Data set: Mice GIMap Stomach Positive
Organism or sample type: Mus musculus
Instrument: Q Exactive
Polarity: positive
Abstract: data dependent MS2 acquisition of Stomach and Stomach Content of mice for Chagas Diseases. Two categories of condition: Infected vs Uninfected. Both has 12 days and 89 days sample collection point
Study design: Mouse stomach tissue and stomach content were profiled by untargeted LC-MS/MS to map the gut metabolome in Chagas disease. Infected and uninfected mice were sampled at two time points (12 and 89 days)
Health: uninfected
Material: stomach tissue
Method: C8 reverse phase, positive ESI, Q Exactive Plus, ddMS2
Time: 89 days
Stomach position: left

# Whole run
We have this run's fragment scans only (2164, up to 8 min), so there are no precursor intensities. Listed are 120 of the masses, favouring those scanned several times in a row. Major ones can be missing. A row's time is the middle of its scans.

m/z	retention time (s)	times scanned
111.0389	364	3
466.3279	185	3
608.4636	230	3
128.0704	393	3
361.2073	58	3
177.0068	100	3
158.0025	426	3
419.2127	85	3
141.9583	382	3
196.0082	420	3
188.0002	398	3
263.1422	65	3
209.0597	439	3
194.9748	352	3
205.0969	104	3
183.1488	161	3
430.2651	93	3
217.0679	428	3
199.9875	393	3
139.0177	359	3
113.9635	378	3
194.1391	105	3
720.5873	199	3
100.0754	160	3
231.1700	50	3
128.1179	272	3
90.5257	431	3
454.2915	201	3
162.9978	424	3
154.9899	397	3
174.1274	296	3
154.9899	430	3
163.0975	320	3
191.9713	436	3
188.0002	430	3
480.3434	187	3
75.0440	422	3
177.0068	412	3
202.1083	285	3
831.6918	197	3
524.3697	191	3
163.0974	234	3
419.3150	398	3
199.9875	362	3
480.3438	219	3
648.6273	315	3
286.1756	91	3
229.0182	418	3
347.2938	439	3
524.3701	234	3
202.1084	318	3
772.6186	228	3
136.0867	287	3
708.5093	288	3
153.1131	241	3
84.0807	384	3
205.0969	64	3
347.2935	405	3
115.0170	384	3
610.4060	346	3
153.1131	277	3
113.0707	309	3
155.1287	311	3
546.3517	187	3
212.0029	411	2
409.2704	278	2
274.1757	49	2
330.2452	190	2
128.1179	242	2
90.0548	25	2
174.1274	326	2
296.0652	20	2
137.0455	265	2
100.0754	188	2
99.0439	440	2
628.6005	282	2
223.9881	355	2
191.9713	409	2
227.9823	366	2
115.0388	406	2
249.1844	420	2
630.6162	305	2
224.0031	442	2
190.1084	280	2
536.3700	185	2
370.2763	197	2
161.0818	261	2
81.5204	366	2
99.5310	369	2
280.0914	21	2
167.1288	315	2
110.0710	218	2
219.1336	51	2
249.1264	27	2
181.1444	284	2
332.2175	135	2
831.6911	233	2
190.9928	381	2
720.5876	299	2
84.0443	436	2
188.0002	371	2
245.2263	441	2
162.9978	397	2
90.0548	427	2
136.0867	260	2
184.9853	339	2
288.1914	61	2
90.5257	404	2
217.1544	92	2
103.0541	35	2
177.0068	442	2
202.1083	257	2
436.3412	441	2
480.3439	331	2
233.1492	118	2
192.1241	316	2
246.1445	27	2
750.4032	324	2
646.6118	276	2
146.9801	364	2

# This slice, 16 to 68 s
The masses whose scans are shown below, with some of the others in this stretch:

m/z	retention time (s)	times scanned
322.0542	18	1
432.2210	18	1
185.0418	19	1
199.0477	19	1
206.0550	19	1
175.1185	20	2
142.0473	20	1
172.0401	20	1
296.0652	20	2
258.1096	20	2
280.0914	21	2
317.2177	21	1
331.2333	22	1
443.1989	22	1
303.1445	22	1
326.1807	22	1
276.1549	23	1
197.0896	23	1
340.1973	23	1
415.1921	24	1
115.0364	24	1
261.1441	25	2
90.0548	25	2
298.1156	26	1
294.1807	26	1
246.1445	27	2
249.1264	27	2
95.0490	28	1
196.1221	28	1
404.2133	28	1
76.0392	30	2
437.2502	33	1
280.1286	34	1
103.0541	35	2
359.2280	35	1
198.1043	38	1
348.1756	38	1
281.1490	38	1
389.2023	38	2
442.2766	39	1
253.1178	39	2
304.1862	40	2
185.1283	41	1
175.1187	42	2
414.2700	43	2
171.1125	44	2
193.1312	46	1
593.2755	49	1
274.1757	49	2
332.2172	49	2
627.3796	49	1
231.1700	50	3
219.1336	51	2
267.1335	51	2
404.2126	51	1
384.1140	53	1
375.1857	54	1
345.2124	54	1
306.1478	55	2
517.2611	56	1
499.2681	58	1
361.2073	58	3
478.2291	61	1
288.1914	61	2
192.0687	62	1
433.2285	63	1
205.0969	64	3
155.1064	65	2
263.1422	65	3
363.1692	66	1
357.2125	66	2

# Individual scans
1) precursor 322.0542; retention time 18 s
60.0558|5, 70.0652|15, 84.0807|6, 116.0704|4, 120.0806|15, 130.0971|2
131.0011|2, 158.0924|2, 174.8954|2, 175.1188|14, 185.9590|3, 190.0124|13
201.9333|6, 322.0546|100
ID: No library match. No confident formula. Neutral losses: C5H8O4 to 190.0124. Small ions: 158.0924 C6H12N3O2+, 130.0971 C5H12N3O+, 120.0806 C8H10N+, 116.0704 C5H10NO2+, 84.0807 C5H10N+, 70.0652 C4H8N+.

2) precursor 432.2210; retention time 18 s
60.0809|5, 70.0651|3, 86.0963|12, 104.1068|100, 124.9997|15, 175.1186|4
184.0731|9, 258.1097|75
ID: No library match. No confident formula. Small ions: 104.1068 C5H14NO+, 86.0963 C5H12N+.

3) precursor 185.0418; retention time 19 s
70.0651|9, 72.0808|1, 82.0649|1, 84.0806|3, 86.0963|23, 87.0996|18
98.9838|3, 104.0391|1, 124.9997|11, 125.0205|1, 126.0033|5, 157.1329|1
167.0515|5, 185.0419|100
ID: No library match. No confident formula.

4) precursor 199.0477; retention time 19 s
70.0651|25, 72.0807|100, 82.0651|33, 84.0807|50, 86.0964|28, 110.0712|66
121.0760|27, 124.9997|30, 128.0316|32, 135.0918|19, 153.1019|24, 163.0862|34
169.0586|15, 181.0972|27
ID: Best ion formula, uncertain: C6H12KN2O3+. Another ion of the same compound would help confirm this.
Annotated peaks: 70.0651 C4H8N+ (loss of C2H4KNO3); 72.0807 C4H10N+ (loss of C2H2KNO3); 82.0651 C5H8N+ (loss of CH4KNO3); 84.0807 C5H10N+ (loss of CH2KNO3); 86.0964 C5H12N+ (loss of CKNO3); 124.9997 C4H6KO2+ (loss of C2H6N2O)

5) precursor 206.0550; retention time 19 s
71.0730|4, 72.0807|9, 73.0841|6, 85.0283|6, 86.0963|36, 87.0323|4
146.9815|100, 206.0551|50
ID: [M+Na]+ of C5H14NO4P; best candidate, uncertain: Phosphocholine, C[N+](C)(C)CCOP(=O)([O-])O.
Chance of each structure for C5H14NO4P [M+Na]+: 69% Phosphocholine, C[N+](C)(C)CCOP(=O)([O-])O; 31% none of these
Annotated peaks: 72.0807 C4H10N+ (loss of CH4NaO4P); 86.0963 C5H12N+ (loss of H2NaO4P); 146.9815 C2H5NaO4P+ (loss of C3H9N); 206.0551 C5H14NNaO4P+ precursor

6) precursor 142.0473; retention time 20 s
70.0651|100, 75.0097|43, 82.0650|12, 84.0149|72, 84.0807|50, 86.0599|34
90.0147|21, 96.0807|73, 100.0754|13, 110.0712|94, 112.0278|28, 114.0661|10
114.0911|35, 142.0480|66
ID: Best ion formula, uncertain: C4H9NNaO3+. A better scan would help confirm this.

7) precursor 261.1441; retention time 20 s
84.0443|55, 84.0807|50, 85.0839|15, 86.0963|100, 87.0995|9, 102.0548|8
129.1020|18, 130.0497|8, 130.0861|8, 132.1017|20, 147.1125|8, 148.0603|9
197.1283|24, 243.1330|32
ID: Ion C11H21N2O5+, likely [M+H]+ of C11H20N2O5; structure open. Likely class: Carboxylic acids and derivatives.
Chance of each structure for C11H20N2O5 [M+H]+: 16% Isoleucylglutamate, CCC(C)C(N)C(=O)NC(CCC(=O)O)C(=O)O; 8% Leu-Glu, CC(C)CC(N)C(=O)NC(CCC(=O)O)C(=O)O; 76% none of these
Annotated peaks: 84.0443 C4H6NO+ (loss of C7H15NO4); 84.0807 C5H10N+ (loss of C6H11NO5); 86.0963 C5H12N+ (loss of C6H9NO5); 102.0548 C4H8NO2+ (loss of C7H13NO3); 129.1020 C6H13N2O+ (loss of C5H8O4); 130.0497 C5H8NO3+ (loss of C6H13NO2); 130.0861 C6H12NO2+ (loss of C5H9NO3); 132.1017 C6H14NO2+ (loss of C5H7NO3); 147.1125 C6H15N2O2+ (loss of C5H6O3); 148.0603 C5H10NO4+ (loss of C6H11NO); 197.1283 C10H17N2O2+ (loss of CH2O2 + H2O); 243.1330 C11H19N2O4+ (loss of H2O)

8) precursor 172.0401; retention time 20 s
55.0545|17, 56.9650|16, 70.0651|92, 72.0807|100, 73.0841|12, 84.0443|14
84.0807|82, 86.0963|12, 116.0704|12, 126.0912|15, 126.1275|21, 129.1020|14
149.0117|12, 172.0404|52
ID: [M+Na]+ of C5H11NO2S; best candidate, uncertain: Methionine, CSCCC(N)C(=O)O. A better scan would help confirm this.
Chance of each structure for C5H11NO2S [M+Na]+: 62% Methionine, CSCCC(N)C(=O)O; 38% none of these
Annotated peaks: 55.0545 C4H7+ (loss of CH4NNaO2S); 70.0651 C4H8N+ (loss of CH3NaO2S); 72.0807 C4H10N+ (loss of CHNaO2S); 84.0443 C4H6NO+; 84.0807 C5H10N+ (loss of HNaO2S); 116.0704 C5H10NO2+ (loss of HNaS); 172.0404 C5H11NNaO2S+ precursor

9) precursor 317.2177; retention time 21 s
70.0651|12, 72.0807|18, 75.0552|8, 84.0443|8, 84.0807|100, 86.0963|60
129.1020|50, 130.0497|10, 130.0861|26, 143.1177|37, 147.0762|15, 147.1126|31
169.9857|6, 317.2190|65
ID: Ion C14H29N4O4+, likely [M+H]+ of C14H28N4O4; structure open.
Chance of each structure for C14H28N4O4 [M+H]+: 9% leucylglycyllysine, CC(C)CC(N)C(=O)NCC(=O)NC(CCCCN)C(=O)O; 7% isoleucylglycyllysine, CCC(C)C(N)C(=O)NCC(=O)NC(CCCCN)C(=O)O; 4% glycylisoleucyllysine, CCC(C)C(NC(=O)CN)C(=O)NC(CCCCN)C(=O)O; 80% none of these
Annotated peaks: 70.0651 C4H8N+; 72.0807 C4H10N+; 75.0552 C2H7N2O+; 84.0443 C4H6NO+; 84.0807 C5H10N+; 86.0963 C5H12N+; 129.1020 C6H13N2O+ (loss of C8H16N2O3); 130.0497 C5H8NO3+ (loss of C9H21N3O); 130.0861 C6H12NO2+ (loss of C8H17N3O2); 143.1177 C7H15N2O+ (loss of C7H14N2O3); 147.0762 C5H11N2O3+ (loss of C9H18N2O); 147.1126 C6H15N2O2+ (loss of C8H14N2O2); 317.2190 C14H29N4O4+ precursor

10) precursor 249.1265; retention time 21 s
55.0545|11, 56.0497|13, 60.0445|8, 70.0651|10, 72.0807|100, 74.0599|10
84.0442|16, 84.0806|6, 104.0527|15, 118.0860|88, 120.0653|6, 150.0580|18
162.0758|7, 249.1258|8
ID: Likely CSCCC(NC(=O)C(N)C(C)C)C(=O)O or a close isomer (C10H20N2O3S, [M+H]+).
Annotated peaks: 55.0545 C4H7+ (loss of C6H14N2O3S); 56.0497 C3H6N+ (loss of C7H15NO3S); 60.0445 C2H6NO+ (loss of C8H15NO2S); 70.0651 C4H8N+ (loss of C6H13NO3S); 72.0807 C4H10N+ (loss of C6H11NO3S); 74.0599 C3H8NO+ (loss of C7H13NO2S); 84.0442 C4H6NO+ (loss of C6H15NO2S); 84.0806 C5H10N+ (loss of C5H11NO3S); 104.0527 C4H10NS+ (loss of C6H11NO3); 118.0860 C5H12NO2+ (loss of C5H9NOS); 120.0653 C4H10NO3+ (loss of C6H11NS); 150.0580 C5H12NO2S+ (loss of C5H9NO); 249.1258 C10H21N2O3S+ precursor

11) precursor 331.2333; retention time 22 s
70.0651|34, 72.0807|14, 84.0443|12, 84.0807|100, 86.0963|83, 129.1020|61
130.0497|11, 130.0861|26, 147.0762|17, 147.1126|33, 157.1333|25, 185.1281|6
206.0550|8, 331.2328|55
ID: [M+H]+ of C15H30N4O4; a weak lead is alanylisoleucyllysine, CCC(C)C(NC(=O)C(C)N)C(=O)NC(CCCCN)C(=O)O or something close to it. Likely class: Polypeptides.
Chance of each structure for C15H30N4O4 [M+H]+: 8% alanylisoleucyllysine, CCC(C)C(NC(=O)C(C)N)C(=O)NC(CCCCN)C(=O)O; 6% alanylleucyllysine, CC(C)CC(NC(=O)C(C)N)C(=O)NC(CCCCN)C(=O)O; 86% none of these
Annotated peaks: 70.0651 C4H8N+; 72.0807 C4H10N+; 84.0443 C4H6NO+; 84.0807 C5H10N+; 86.0963 C5H12N+; 129.1020 C6H13N2O+; 130.0497 C5H8NO3+; 130.0861 C6H12NO2+; 147.0762 C5H11N2O3+ (loss of C10H20N2O); 147.1126 C6H15N2O2+ (loss of C9H16N2O2); 157.1333 C8H17N2O+ (loss of C7H14N2O3); 185.1281 C9H17N2O2+ (loss of C6H14N2O2); 331.2328 C15H31N4O4+ precursor

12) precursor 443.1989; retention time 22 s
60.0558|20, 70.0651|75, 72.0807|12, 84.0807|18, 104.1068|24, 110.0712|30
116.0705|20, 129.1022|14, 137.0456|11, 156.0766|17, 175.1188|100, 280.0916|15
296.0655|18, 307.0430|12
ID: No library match. Formula candidates: C19H28N6NaO5+, score 0.21. Small ions: 156.0766 C6H10N3O2+, 137.0456 C5H5N4O+, 129.1022 C6H13N2O+, 116.0705 C5H10NO2+, 110.0712 C5H8N3+, 104.1068 C5H14NO+, 84.0807 C5H10N+, 72.0807 C4H10N+, 70.0651 C4H8N+.

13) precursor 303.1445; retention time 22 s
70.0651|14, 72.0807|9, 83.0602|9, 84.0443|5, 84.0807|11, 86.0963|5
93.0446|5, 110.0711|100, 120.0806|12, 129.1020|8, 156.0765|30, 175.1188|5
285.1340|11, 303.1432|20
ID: [M+H]+ of C15H18N4O3; a weak lead is Histidinyl-Phenylalanine, NC(Cc1cnc[nH]1)C(=O)NC(Cc1ccccc1)C(=O)O or something close to it.
Chance of each structure for C15H18N4O3 [M+H]+: 34% Histidinyl-Phenylalanine, NC(Cc1cnc[nH]1)C(=O)NC(Cc1ccccc1)C(=O)O; 5% Phe-his, NC(Cc1ccccc1)C(=O)NC(Cc1cnc[nH]1)C(=O)O; 61% none of these
Annotated peaks: 70.0651 C4H8N+; 72.0807 C4H10N+; 83.0602 C4H7N2+; 84.0443 C4H6NO+; 84.0807 C5H10N+; 86.0963 C5H12N+; 93.0446 C5H5N2+; 110.0711 C5H8N3+ (loss of C10H11NO3); 120.0806 C8H10N+ (loss of C7H9N3O3); 129.1020 C6H13N2O+ (loss of C9H6N2O2); 156.0765 C6H10N3O2+ (loss of C9H9NO); 285.1340 C15H17N4O2+ (loss of H2O); 303.1432 C15H19N4O3+ precursor

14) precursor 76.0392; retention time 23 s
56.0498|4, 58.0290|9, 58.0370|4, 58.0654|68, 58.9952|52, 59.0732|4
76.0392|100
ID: Ion C2H6NO2+, likely [M+H]+ of C2H5NO2; structure open.

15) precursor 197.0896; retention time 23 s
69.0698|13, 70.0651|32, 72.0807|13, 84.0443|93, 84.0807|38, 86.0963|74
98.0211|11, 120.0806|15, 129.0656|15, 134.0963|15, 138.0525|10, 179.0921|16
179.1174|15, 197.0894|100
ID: Best ion formula, uncertain: C7H14N2NaO3+. Another ion of the same compound would help confirm this.
Annotated peaks: 69.0698 C5H9+ (loss of C2H5N2NaO3); 70.0651 C4H8N+ (loss of C3H6NNaO3); 72.0807 C4H10N+ (loss of C3H4NNaO3); 84.0443 C4H6NO+ (loss of C3H8NNaO2); 84.0807 C5H10N+ (loss of C2H4NNaO3); 86.0963 C5H12N+ (loss of C2H2NNaO3); 98.0211 C2H5NNaO2+ (loss of C5H9NO); 129.0656 C5H9N2O2+ (loss of C2H5NaO); 138.0525 C5H9NNaO2+ (loss of C2H5NO); 197.0894 C7H14N2NaO3+ precursor

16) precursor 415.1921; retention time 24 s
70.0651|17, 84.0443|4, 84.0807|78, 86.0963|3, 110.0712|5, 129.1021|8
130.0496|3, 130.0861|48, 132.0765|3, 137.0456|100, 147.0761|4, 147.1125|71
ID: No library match. Formula candidates: C16H27N6O7+, score 0.31. Small ions: 147.1125 C6H15N2O2+, 137.0456 C5H5N4O+, 130.0861 C6H12NO2+, 129.1021 C6H13N2O+, 84.0807 C5H10N+, 70.0651 C4H8N+.

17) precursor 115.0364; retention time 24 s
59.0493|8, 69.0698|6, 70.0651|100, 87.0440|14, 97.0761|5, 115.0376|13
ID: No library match. No confident formula. Small ions: 59.0493 C3H7O+.

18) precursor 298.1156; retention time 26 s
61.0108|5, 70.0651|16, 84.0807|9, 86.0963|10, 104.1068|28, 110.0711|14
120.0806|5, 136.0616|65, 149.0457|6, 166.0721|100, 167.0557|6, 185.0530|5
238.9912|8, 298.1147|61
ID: Best ion formula, uncertain: C11H21KN3O4+. Another ion of the same compound would help confirm this.

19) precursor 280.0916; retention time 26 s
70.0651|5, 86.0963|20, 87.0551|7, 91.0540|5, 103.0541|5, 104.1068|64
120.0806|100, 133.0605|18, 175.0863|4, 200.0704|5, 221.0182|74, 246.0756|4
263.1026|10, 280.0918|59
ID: Likely Glycero-3-phosphocholine, C[N+](C)(C)CCOP(=O)([O-])OCC(O)CO (C8H20NO6P, [M+Na]+).
Chance of each structure for C8H20NO6P [M+Na]+: 84% Glycero-3-phosphocholine, C[N+](C)(C)CCOP(=O)([O-])OCC(O)CO; 4% beta-glycerylphosphocholine, C[N+](C)(C)CCOP(=O)([O-])OC(CO)CO; 12% none of these
Annotated peaks: 70.0651 C4H8N+; 86.0963 C5H12N+ (loss of C3H8NaO6P); 91.0540 C7H7+; 103.0541 C8H7+; 104.1068 C5H14NO+ choline; 120.0806 C8H10N+; 221.0182 C5H11NaO6P+ (loss of C3H9N); 280.0918 C8H20NNaO6P+ precursor

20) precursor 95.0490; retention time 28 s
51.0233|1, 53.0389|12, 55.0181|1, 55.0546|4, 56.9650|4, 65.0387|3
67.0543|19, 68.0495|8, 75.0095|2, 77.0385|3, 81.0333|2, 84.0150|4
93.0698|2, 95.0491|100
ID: Likely Phenol, Oc1ccccc1 (C6H6O, [M+H]+).
Chance of each structure for C6H6O [M+H]+: 73% Phenol, Oc1ccccc1; 3% bicyclo[2.2.0]hex-5-en-2-one, O=C1CC2C=CC12; 24% none of these
Annotated peaks: 51.0233 C4H3+ (loss of C2H4O); 53.0389 C4H5+ (loss of C2H2O); 55.0181 C3H3O+ (loss of C3H4); 65.0387 C5H5+ (loss of CH2O); 67.0543 C5H7+ (loss of CO); 77.0385 C6H5+ phenyl; 81.0333 C5H5O+ (loss of CH2); 95.0491 C6H7O+ precursor

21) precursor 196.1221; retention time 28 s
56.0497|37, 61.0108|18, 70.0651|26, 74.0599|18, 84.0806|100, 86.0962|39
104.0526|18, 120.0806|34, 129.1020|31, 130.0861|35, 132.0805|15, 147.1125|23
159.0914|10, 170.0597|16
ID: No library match. No confident formula. Small ions: 130.0861 C6H12NO2+, 129.1020 C6H13N2O+, 120.0806 C8H10N+, 86.0962 C5H12N+, 74.0599 C3H8NO+.

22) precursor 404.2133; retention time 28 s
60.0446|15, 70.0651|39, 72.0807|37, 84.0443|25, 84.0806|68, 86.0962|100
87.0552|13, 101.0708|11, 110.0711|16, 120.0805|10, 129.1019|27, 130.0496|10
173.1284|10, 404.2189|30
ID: Best ion formula, uncertain: C16H30N5O7+.
Annotated peaks: 60.0446 C2H6NO+; 70.0651 C4H8N+; 72.0807 C4H10N+; 84.0443 C4H6NO+; 84.0806 C5H10N+; 86.0962 C5H12N+; 87.0552 C3H7N2O+; 101.0708 C4H9N2O+; 110.0711 C5H8N3+; 120.0805 C8H10N+; 129.1019 C6H13N2O+; 130.0496 C5H8NO3+; 173.1284 C8H17N2O2+

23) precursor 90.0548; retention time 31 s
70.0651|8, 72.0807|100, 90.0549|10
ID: The ion is C3H8NO2+. Some main peaks are unassigned, so the spectrum may be mixed.

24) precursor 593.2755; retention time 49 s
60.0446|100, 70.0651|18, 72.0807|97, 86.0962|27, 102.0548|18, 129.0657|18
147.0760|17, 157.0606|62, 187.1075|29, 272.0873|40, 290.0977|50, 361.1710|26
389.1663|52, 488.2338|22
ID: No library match. No confident formula. Small ions: 157.0606 C6H9N2O3+, 147.0760 C5H11N2O3+, 129.0657 C5H9N2O2+, 102.0548 C4H8NO2+, 86.0962 C5H12N+, 72.0807 C4H10N+, 70.0651 C4H8N+, 60.0446 C2H6NO+.

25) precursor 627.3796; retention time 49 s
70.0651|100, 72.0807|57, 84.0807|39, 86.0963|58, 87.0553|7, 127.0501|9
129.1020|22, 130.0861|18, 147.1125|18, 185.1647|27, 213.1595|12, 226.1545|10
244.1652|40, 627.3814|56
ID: Ion C28H51N8O8+, likely [M+H]+ of C28H50N8O8; structure open.
Annotated peaks: 70.0651 C4H8N+; 72.0807 C4H10N+; 84.0807 C5H10N+; 86.0963 C5H12N+; 87.0553 C3H7N2O+; 127.0501 C5H7N2O2+; 129.1020 C6H13N2O+; 130.0861 C6H12NO2+; 147.1125 C6H15N2O2+; 185.1647 C10H21N2O+; 213.1595 C11H21N2O2+; 226.1545 C11H20N3O2+; 244.1652 C11H22N3O3+; 627.3814 C28H51N8O8+ precursor

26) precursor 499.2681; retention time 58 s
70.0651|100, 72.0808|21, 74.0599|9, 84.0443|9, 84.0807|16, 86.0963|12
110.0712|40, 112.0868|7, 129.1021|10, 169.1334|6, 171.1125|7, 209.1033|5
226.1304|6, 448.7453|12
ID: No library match. No confident formula. Small ions: 171.1125 C8H15N2O2+, 169.1334 C9H17N2O+, 129.1021 C6H13N2O+, 112.0868 C5H10N3+, 110.0712 C5H8N3+, 86.0963 C5H12N+, 84.0807 C5H10N+, 84.0443 C4H6NO+, 74.0599 C3H8NO+, 72.0808 C4H10N+, 70.0651 C4H8N+.

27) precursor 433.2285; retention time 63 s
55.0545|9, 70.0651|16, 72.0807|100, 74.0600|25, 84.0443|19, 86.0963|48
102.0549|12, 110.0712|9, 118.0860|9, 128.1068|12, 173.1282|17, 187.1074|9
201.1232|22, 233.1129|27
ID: Ion C18H33N4O8+, likely [M+H]+ of C18H32N4O8; structure open.
Annotated peaks: 55.0545 C4H7+; 70.0651 C4H8N+; 72.0807 C4H10N+; 74.0600 C3H8NO+; 84.0443 C4H6NO+; 86.0963 C5H12N+; 102.0549 C4H8NO2+; 110.0712 C5H8N3+; 118.0860 C5H12NO2+; 128.1068 C7H14NO+; 173.1282 C8H17N2O2+; 187.1074 C8H15N2O3+; 201.1232 C9H17N2O3+; 233.1129 C9H17N2O5+

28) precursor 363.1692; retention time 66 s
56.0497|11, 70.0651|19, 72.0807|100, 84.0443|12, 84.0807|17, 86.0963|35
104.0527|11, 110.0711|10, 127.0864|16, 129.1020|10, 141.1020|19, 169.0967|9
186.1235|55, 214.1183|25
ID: [M+H]+ of C14H26N4O5S; a weak lead is Asn-Val-Met, CSCCC(NC(=O)C(NC(=O)C(N)CC(N)=O)C(C)C)C(=O)O or something close to it.
Annotated peaks: 56.0497 C3H6N+; 70.0651 C4H8N+; 72.0807 C4H10N+; 84.0443 C4H6NO+; 84.0807 C5H10N+; 86.0963 C5H12N+; 104.0527 C4H10NS+; 110.0711 C5H8N3+; 127.0864 C6H11N2O+; 129.1020 C6H13N2O+; 141.1020 C7H13N2O+; 169.0967 C8H13N2O2+ (loss of C6H14N2O3S); 186.1235 C8H16N3O2+ (loss of C6H11NO3S); 214.1183 C9H16N3O3+ (loss of C5H11NO2S)

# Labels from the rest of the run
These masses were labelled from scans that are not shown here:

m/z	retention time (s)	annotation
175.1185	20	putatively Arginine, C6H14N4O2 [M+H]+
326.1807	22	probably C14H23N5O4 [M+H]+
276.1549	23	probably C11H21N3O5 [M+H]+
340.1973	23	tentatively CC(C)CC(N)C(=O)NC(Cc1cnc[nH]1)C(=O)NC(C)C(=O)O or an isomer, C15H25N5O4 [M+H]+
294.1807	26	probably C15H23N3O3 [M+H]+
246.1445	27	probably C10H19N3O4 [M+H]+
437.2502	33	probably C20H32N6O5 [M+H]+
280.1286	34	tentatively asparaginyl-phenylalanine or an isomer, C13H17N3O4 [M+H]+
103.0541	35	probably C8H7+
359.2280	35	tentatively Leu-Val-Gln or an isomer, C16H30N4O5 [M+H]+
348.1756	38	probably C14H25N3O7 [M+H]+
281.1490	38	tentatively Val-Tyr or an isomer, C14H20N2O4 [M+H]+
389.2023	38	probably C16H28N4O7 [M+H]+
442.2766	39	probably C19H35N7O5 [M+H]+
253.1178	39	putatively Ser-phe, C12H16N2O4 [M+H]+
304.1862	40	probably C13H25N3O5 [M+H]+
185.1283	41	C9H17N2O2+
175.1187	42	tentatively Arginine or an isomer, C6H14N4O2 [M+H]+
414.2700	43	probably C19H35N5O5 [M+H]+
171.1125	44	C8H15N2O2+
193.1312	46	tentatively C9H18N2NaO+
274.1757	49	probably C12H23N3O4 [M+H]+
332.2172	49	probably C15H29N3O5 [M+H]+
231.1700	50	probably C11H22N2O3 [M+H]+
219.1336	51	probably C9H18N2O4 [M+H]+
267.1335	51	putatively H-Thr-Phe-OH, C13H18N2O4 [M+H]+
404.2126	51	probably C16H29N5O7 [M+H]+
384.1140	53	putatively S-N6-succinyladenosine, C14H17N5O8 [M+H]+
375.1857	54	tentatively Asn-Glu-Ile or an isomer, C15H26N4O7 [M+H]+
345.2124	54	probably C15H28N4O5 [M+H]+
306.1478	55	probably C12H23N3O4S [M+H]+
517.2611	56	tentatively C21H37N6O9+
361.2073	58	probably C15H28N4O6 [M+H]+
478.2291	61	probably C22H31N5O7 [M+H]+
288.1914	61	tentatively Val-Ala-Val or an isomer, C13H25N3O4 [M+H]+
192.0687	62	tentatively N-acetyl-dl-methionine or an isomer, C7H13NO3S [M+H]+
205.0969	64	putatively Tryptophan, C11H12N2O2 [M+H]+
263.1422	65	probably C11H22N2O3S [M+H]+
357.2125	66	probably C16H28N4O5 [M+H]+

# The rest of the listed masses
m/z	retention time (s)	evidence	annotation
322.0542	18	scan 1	no label
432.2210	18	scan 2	no label
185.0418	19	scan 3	no label
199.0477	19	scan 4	tentatively C6H12KN2O3+
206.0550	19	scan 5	tentatively Phosphocholine, C5H14NO4P [M+Na]+
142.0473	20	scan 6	tentatively C4H9NNaO3+
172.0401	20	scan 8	tentatively Methionine, C5H11NO2S [M+Na]+
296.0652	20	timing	probably [M+K]+ of the molecule that gives 280.0914 (likely Glycero-3-phosphocholine)
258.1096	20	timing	probably [M+H]+ of the molecule that gives 280.0914 (likely Glycero-3-phosphocholine)
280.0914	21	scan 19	likely Glycero-3-phosphocholine, C8H20NO6P [M+Na]+
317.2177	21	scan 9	probably C14H28N4O4 [M+H]+
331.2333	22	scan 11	tentatively alanylisoleucyllysine or an isomer, C15H30N4O4 [M+H]+
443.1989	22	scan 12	no label
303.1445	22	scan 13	tentatively Histidinyl-Phenylalanine or an isomer, C15H18N4O3 [M+H]+
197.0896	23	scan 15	tentatively C7H14N2NaO3+
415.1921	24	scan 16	no label
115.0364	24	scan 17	no label
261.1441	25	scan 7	probably C11H20N2O5 [M+H]+
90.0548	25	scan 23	probably C3H8NO2+ (the spectrum may be mixed)
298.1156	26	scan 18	tentatively C11H21KN3O4+
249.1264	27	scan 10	likely CSCCC(NC(=O)C(N)C(C)C)C(=O)O or an isomer, C10H20N2O3S [M+H]+
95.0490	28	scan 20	likely Phenol, C6H6O [M+H]+
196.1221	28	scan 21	no label
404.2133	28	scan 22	tentatively C16H30N5O7+
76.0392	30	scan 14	probably C2H5NO2 [M+H]+
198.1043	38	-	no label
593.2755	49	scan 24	no label
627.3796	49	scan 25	probably C28H50N8O8 [M+H]+
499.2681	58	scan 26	no label
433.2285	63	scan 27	probably C18H32N4O8 [M+H]+
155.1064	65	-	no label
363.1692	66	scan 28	tentatively Asn-Val-Met or an isomer, C14H26N4O5S [M+H]+

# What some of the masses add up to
- At 21 s, 3 masses probably come from one molecule, likely Glycero-3-phosphocholine (C8H20NO6P): 280.0914 [M+Na]+, 258.1096 [M+H]+ and 296.0652 [M+K]+.